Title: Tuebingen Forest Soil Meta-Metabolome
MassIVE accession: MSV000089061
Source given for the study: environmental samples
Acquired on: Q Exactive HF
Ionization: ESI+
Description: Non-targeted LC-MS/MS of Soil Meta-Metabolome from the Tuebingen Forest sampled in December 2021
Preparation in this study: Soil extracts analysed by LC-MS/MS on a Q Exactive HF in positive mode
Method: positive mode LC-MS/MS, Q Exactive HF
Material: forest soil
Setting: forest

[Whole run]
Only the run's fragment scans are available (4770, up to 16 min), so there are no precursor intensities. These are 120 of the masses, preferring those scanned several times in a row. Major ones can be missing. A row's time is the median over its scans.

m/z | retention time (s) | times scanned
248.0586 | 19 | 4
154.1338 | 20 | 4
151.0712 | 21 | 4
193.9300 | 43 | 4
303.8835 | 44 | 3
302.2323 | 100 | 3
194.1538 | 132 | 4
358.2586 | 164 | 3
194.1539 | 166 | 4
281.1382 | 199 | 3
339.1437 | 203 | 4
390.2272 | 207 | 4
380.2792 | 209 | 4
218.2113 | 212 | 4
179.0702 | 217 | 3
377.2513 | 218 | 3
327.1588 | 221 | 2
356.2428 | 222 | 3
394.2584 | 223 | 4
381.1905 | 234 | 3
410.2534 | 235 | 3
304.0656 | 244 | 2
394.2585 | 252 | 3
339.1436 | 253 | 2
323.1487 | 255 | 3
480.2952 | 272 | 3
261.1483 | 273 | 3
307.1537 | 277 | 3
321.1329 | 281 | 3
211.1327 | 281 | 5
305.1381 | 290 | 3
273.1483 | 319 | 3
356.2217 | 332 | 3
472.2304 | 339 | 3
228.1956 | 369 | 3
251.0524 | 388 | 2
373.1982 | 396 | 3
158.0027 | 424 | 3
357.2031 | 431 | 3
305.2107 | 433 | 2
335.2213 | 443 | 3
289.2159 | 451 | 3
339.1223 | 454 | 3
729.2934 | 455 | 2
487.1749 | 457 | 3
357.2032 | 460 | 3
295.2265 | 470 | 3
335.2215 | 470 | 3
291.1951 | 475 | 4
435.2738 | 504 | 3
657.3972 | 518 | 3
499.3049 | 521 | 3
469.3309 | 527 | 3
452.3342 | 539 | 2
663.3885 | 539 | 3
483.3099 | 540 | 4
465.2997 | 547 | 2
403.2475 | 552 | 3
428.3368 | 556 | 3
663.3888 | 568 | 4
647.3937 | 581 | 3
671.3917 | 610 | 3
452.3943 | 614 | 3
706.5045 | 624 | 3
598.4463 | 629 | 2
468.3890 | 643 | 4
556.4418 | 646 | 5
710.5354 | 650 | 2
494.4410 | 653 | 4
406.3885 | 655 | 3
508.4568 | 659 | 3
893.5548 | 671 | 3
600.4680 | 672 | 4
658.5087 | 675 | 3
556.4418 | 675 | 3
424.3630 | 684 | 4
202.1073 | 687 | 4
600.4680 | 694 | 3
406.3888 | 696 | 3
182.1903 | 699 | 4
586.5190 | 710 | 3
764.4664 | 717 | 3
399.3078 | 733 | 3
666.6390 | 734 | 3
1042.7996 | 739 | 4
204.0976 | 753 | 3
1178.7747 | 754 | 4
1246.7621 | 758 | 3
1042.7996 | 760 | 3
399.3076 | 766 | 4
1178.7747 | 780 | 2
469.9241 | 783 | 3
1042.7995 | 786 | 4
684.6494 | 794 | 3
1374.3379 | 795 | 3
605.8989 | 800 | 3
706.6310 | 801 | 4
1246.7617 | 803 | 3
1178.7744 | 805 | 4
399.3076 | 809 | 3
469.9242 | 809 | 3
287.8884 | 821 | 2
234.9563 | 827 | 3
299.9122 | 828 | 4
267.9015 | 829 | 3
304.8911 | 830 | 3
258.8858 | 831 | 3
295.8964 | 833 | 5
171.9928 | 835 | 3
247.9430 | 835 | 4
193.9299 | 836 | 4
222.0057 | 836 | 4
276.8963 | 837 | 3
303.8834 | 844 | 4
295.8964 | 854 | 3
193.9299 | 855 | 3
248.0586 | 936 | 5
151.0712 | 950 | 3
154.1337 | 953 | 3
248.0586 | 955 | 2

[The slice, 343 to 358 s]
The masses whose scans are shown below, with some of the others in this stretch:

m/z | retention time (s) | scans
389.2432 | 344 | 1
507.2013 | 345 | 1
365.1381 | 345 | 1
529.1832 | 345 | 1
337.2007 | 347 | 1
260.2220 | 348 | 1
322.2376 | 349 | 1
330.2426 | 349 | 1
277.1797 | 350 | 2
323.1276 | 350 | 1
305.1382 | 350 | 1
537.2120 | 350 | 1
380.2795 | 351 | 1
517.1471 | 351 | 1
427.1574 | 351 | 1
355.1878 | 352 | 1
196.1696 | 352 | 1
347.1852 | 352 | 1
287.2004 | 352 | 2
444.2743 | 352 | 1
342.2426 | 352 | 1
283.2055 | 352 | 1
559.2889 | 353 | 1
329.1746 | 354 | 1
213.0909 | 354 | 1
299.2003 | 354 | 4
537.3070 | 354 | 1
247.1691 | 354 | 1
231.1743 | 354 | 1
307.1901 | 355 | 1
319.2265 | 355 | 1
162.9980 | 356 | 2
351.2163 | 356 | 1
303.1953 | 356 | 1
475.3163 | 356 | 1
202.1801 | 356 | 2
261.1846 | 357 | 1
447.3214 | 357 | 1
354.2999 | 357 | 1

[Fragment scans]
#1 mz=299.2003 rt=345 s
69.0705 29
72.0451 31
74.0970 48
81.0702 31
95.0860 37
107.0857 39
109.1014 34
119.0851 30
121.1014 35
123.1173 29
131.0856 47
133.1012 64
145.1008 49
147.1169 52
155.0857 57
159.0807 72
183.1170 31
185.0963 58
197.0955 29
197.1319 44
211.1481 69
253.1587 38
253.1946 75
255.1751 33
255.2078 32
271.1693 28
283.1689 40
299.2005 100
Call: Assigned ions: 253.1946 C19H25+, 159.0807 C11H11O+. Composition C20H27O2+; not identified further. Estimated probability 1.00.
Structure candidates for C20H28O3 [M+H-H2O]+, most likely first: CC(C)(O)c1ccc2c(c1)CCC1C(C)(C(=O)O)CCCC21C 12% | CC(C)c1ccc2c(c1)C(O)CC1C(C)(C(=O)O)CCCC21C 5% | Spongia-13(16),14-dien-19-oic acid, CC1(C(=O)O)CCCC2(C)C1CCC1(C)c3cocc3CCC12 4% | other 79%

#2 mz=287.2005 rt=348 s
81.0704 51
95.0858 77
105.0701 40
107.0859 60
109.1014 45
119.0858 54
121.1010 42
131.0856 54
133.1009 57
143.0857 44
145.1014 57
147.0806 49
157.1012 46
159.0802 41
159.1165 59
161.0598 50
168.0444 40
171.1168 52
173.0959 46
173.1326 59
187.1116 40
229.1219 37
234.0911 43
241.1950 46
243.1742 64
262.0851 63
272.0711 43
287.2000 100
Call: Fragment formulas: 243.1742 C17H23O+, 161.0598 C10H9O2+, 119.0858 C9H11+, 107.0859 C8H11+, 95.0858 C7H11+, 81.0704 C6H9+. Composition C19H27O2+; not identified further. Estimated probability 1.00.

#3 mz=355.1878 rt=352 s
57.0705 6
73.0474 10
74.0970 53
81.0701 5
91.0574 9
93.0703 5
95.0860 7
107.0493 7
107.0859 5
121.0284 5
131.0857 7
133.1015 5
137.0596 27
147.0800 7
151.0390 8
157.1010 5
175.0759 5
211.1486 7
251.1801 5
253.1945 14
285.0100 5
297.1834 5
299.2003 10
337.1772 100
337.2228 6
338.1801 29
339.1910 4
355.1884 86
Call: Assigned product ions: 337.1772 C20H26NaO3+, 253.1945 C19H25+, 151.0390 C8H7O3+, 137.0596 C8H9O2+. Ion C20H28NaO4+, likely [M+Na]+ of C20H28O4; structure open. Estimated probability 0.97.

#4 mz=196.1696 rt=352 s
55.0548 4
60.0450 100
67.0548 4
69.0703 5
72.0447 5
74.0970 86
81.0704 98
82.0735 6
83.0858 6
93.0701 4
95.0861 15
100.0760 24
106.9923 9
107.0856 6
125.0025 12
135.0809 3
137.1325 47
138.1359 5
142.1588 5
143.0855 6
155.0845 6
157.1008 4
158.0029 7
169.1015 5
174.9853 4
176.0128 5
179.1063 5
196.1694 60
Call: Peaks explained: 137.1325 C10H17+, 100.0760 C5H10NO+, 95.0861 C7H11+, 81.0704 C6H9+, 74.0970 C4H12N+, 60.0450 C2H6NO+. Ion C12H22NO+, likely [M+H]+ of C12H21NO; structure open. Estimated probability 0.87.

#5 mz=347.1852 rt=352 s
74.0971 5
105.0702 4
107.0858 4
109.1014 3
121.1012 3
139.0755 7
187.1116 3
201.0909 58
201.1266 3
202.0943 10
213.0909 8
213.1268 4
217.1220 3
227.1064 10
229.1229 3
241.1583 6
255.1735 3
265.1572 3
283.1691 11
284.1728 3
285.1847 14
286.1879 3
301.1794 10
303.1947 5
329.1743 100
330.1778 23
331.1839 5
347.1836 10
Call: Composition C20H27O5+; not identified further. Estimated probability 1.00. Likely class: Prenol lipids.

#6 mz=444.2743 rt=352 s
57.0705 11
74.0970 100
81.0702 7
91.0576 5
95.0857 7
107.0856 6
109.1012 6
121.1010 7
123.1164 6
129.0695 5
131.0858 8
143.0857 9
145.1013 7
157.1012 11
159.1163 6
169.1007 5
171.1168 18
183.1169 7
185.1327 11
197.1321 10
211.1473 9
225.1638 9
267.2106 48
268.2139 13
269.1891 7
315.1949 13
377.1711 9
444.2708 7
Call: Tentative composition C26H38NO5+. A better scan would help confirm this. Estimated probability 0.77.

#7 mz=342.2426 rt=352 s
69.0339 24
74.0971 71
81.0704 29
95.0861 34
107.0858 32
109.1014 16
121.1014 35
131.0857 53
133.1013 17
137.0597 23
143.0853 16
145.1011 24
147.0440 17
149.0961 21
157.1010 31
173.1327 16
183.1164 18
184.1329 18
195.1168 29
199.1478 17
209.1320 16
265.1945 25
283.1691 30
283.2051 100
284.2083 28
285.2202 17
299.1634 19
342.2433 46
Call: Losses from the precursor: C3H9N to 283.1691. Tentative composition C22H32NO2+. A better scan would help confirm this. Estimated probability 0.78.
Structure candidates, most likely first: CC(=O)C1C(C#N)CC2C3CC=C4CC(O)CCC4(C)C3CCC21C as [M+H]+ 23% | CC12CCC(O)CC1=CCC1C2CCC2(C)C(C(=O)CC=NO)CCC12 as [M+H-H2O]+ 5% | CC(C=CC1=C(C)CCCC1(C)C)=CC=CC(C)=CC=NCC(=O)O as [M+H]+ 4% | CC(C#N)C1C(=O)CC2C3CC=C4CC(O)CCC4(C)C3CCC21C as [M+H]+ 4% | other 64%

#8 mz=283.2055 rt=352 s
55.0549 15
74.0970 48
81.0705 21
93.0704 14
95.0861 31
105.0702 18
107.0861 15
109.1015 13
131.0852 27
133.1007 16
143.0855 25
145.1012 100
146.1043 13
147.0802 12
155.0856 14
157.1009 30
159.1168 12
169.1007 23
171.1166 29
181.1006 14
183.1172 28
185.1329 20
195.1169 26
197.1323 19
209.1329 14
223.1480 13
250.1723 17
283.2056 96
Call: Fragment formulas: 195.1169 C15H15+, 183.1172 C14H15+, 169.1007 C13H13+, 157.1009 C12H13+, 143.0855 C11H11+, 95.0861 C7H11+. Composition C20H27O+; not identified further. Estimated probability 1.00.

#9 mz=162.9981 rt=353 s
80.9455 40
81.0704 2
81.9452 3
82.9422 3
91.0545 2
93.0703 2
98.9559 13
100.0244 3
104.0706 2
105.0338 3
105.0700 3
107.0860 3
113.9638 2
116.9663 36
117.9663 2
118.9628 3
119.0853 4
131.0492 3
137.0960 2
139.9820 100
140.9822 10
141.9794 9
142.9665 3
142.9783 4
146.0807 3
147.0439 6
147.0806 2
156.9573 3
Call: Likely inorganic or metal-containing ion. Estimated probability 0.80.

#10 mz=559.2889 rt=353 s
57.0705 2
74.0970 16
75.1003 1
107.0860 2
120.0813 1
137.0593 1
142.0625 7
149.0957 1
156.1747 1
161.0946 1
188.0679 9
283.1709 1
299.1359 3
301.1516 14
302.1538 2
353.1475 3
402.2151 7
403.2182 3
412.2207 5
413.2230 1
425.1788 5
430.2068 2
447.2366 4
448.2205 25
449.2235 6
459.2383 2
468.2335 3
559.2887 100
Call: Small ions: 120.0813 C8H10N+, 107.0860 C8H11+. No formula scored well. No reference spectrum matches.

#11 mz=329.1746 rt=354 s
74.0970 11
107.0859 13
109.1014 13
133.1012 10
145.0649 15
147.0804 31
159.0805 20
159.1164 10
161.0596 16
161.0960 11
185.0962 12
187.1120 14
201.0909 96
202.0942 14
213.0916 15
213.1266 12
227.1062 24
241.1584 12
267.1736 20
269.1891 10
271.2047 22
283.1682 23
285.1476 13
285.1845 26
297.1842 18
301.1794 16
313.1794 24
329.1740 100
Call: Assigned ions: 285.1845 C19H25O2+, 227.1062 C15H15O2+, 201.0909 C13H13O2+, 147.0804 C10H11O+. Composition C20H25O4+; not identified further. Estimated probability 1.00.

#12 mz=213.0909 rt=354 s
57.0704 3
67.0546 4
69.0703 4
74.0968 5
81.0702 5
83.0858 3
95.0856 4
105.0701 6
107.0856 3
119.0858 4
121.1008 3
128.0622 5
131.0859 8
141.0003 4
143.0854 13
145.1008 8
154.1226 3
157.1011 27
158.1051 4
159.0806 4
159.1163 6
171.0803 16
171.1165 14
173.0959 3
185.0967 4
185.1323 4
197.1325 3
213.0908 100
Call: Assigned ions: 171.0803 C12H11O+, 157.1011 C12H13+, 143.0854 C11H11+, 105.0701 C8H9+, 81.0702 C6H9+, 67.0546 C5H7+. Composition C14H13O2+; not identified further. Estimated probability 0.99.

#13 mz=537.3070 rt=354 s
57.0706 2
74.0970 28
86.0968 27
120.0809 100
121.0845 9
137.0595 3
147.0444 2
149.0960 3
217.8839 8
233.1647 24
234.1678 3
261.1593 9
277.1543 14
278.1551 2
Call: Small ions: 120.0809 C8H10N+, 86.0968 C5H12N+. Often a marker: 120.0809 (phenylalanine immonium), 86.0968 (leucine or isoleucine immonium); isomers are possible. No formula scored well. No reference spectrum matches.

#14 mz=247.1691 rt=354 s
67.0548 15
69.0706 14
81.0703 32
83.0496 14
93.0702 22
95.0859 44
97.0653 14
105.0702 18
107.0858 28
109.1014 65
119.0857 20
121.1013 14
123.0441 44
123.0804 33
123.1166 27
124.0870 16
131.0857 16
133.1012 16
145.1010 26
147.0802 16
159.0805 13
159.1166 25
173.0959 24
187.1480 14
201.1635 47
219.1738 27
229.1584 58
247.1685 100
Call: Fragment formulas: 229.1584 C16H21O+, 201.1635 C15H21+, 109.1014 C8H13+, 95.0859 C7H11+. Composition C16H23O2+; not identified further. Estimated probability 1.00.

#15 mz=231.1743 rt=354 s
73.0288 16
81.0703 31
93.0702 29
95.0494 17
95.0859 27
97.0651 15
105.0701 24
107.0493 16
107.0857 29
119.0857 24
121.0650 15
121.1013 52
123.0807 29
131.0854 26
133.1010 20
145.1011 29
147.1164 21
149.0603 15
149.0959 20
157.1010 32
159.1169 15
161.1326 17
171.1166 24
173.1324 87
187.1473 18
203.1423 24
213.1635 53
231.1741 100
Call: Assigned ions: 213.1635 C16H21+, 157.1010 C12H13+. Composition C16H23O+; not identified further. Estimated probability 1.00.

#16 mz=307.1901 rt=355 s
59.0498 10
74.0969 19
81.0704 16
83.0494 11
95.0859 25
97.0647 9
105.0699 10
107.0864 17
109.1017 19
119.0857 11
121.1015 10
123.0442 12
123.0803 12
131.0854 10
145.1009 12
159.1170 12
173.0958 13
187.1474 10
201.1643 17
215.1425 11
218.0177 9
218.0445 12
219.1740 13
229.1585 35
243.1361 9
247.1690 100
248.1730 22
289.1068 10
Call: Fragment formulas: 247.1690 C16H23O2+, 229.1585 C16H21O+. Ion C18H27O4+, likely [M+H]+ of C18H26O4; structure open. Estimated probability 0.90.
Structure candidates for C18H26O4 [M+H]+, most likely first: CC(=O)OC1C(=O)C2(C)C(C)=CCCC2C(C)(CC=O)C1C 13% | CC(=O)OC1CC2(C)OC3C=C(C)CCC3(C)C1(C)C21CO1 4% | CC(=O)OC1CCC2(C)C3(C)CCC(C)=CC3OC1C21CO1 4% | CC(=O)OCC1=CCC(C)(C)C(=O)C(C)CC(C)=CC(=O)C1 3% | CC(=O)OC1CCC2(C)C3=CC(=O)OC3(C)CCC2C1(C)C 3% | other 73%

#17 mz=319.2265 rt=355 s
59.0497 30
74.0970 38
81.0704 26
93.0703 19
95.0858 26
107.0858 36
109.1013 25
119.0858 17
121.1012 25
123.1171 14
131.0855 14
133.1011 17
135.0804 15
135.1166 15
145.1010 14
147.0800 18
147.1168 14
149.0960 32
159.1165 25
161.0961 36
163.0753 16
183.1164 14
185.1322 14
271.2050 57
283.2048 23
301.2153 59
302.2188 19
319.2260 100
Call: Losses from the precursor: H2O to 301.2153, 2 H2O to 283.2048. Assigned product ions: 271.2050 C19H27O+, 161.0961 C11H13O+, 107.0858 C8H11+. Composition C20H31O3+; not identified further. Estimated probability 1.00.

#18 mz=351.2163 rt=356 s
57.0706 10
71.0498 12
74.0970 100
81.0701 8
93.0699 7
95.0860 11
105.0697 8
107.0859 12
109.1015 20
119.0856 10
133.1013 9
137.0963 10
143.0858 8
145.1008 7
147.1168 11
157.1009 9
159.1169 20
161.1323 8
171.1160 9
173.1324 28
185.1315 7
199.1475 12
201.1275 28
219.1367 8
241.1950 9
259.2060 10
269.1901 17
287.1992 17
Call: Peaks explained: 269.1901 C19H25O+, 201.1275 C14H17O+, 109.1015 C8H13+, 107.0859 C8H11+. Ion C20H31O5+, likely [M+H]+ of C20H30O5; structure open. Estimated probability 0.96.

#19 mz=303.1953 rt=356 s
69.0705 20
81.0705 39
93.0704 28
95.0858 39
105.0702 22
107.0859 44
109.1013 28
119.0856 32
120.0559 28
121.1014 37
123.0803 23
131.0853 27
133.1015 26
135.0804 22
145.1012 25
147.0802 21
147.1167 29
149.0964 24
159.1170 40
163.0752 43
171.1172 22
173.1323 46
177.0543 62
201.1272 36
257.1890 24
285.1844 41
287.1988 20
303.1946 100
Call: Peaks explained: 285.1844 C19H25O2+, 177.0543 C10H9O3+, 163.0752 C10H11O2+, 107.0859 C8H11+, 95.0858 C7H11+, 81.0705 C6H9+. Composition C19H27O3+; not identified further. Estimated probability 1.00.

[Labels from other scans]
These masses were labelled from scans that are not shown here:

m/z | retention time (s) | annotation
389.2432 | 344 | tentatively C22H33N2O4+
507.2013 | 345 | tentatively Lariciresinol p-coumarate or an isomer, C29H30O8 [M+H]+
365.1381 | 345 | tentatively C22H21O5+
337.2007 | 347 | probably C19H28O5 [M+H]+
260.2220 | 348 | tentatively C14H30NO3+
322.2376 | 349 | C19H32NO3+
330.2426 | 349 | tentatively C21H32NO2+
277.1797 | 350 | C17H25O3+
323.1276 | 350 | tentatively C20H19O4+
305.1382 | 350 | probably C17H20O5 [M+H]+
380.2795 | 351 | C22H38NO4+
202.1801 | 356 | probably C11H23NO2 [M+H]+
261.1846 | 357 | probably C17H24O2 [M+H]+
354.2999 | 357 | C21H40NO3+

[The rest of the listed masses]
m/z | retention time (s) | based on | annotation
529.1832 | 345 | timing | probably [M+Na]+ of the molecule that gives 507.2013 (tentatively Lariciresinol p-coumarate or an isomer)
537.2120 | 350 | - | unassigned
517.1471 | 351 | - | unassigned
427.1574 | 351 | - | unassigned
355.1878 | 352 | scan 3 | probably C20H28O4 [M+Na]+
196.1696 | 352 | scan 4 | probably C12H21NO [M+H]+
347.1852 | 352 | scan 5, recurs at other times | C20H27O5+ (perhaps background, or a peak's tail)
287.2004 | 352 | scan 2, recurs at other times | C19H27O2+ (perhaps background, or a peak's tail)
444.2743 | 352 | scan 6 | tentatively C26H38NO5+
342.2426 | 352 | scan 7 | tentatively C22H32NO2+
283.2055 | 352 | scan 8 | C20H27O+
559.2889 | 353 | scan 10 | unassigned
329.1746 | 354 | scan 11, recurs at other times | C20H25O4+ (perhaps background, or a peak's tail)
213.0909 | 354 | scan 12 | C14H13O2+
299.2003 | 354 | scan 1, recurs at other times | C20H27O2+ (perhaps background, or a peak's tail)
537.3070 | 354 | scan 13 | unassigned
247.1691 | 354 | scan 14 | C16H23O2+
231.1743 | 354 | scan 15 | C16H23O+
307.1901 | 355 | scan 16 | probably C18H26O4 [M+H]+
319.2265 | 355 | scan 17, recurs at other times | C20H31O3+ (perhaps background, or a peak's tail)
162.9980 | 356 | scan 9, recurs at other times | probably an inorganic or metal-containing ion (perhaps background, or a peak's tail)
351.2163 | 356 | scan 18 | probably C20H30O5 [M+H]+
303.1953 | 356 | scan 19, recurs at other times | C19H27O3+ (perhaps background, or a peak's tail)
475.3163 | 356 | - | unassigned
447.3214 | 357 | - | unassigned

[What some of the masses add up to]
- At 345 s, 2 masses probably come from one molecule, tentatively Lariciresinol p-coumarate or an isomer (C29H30O8): 507.2013 [M+H]+ and 529.1832 [M+Na]+.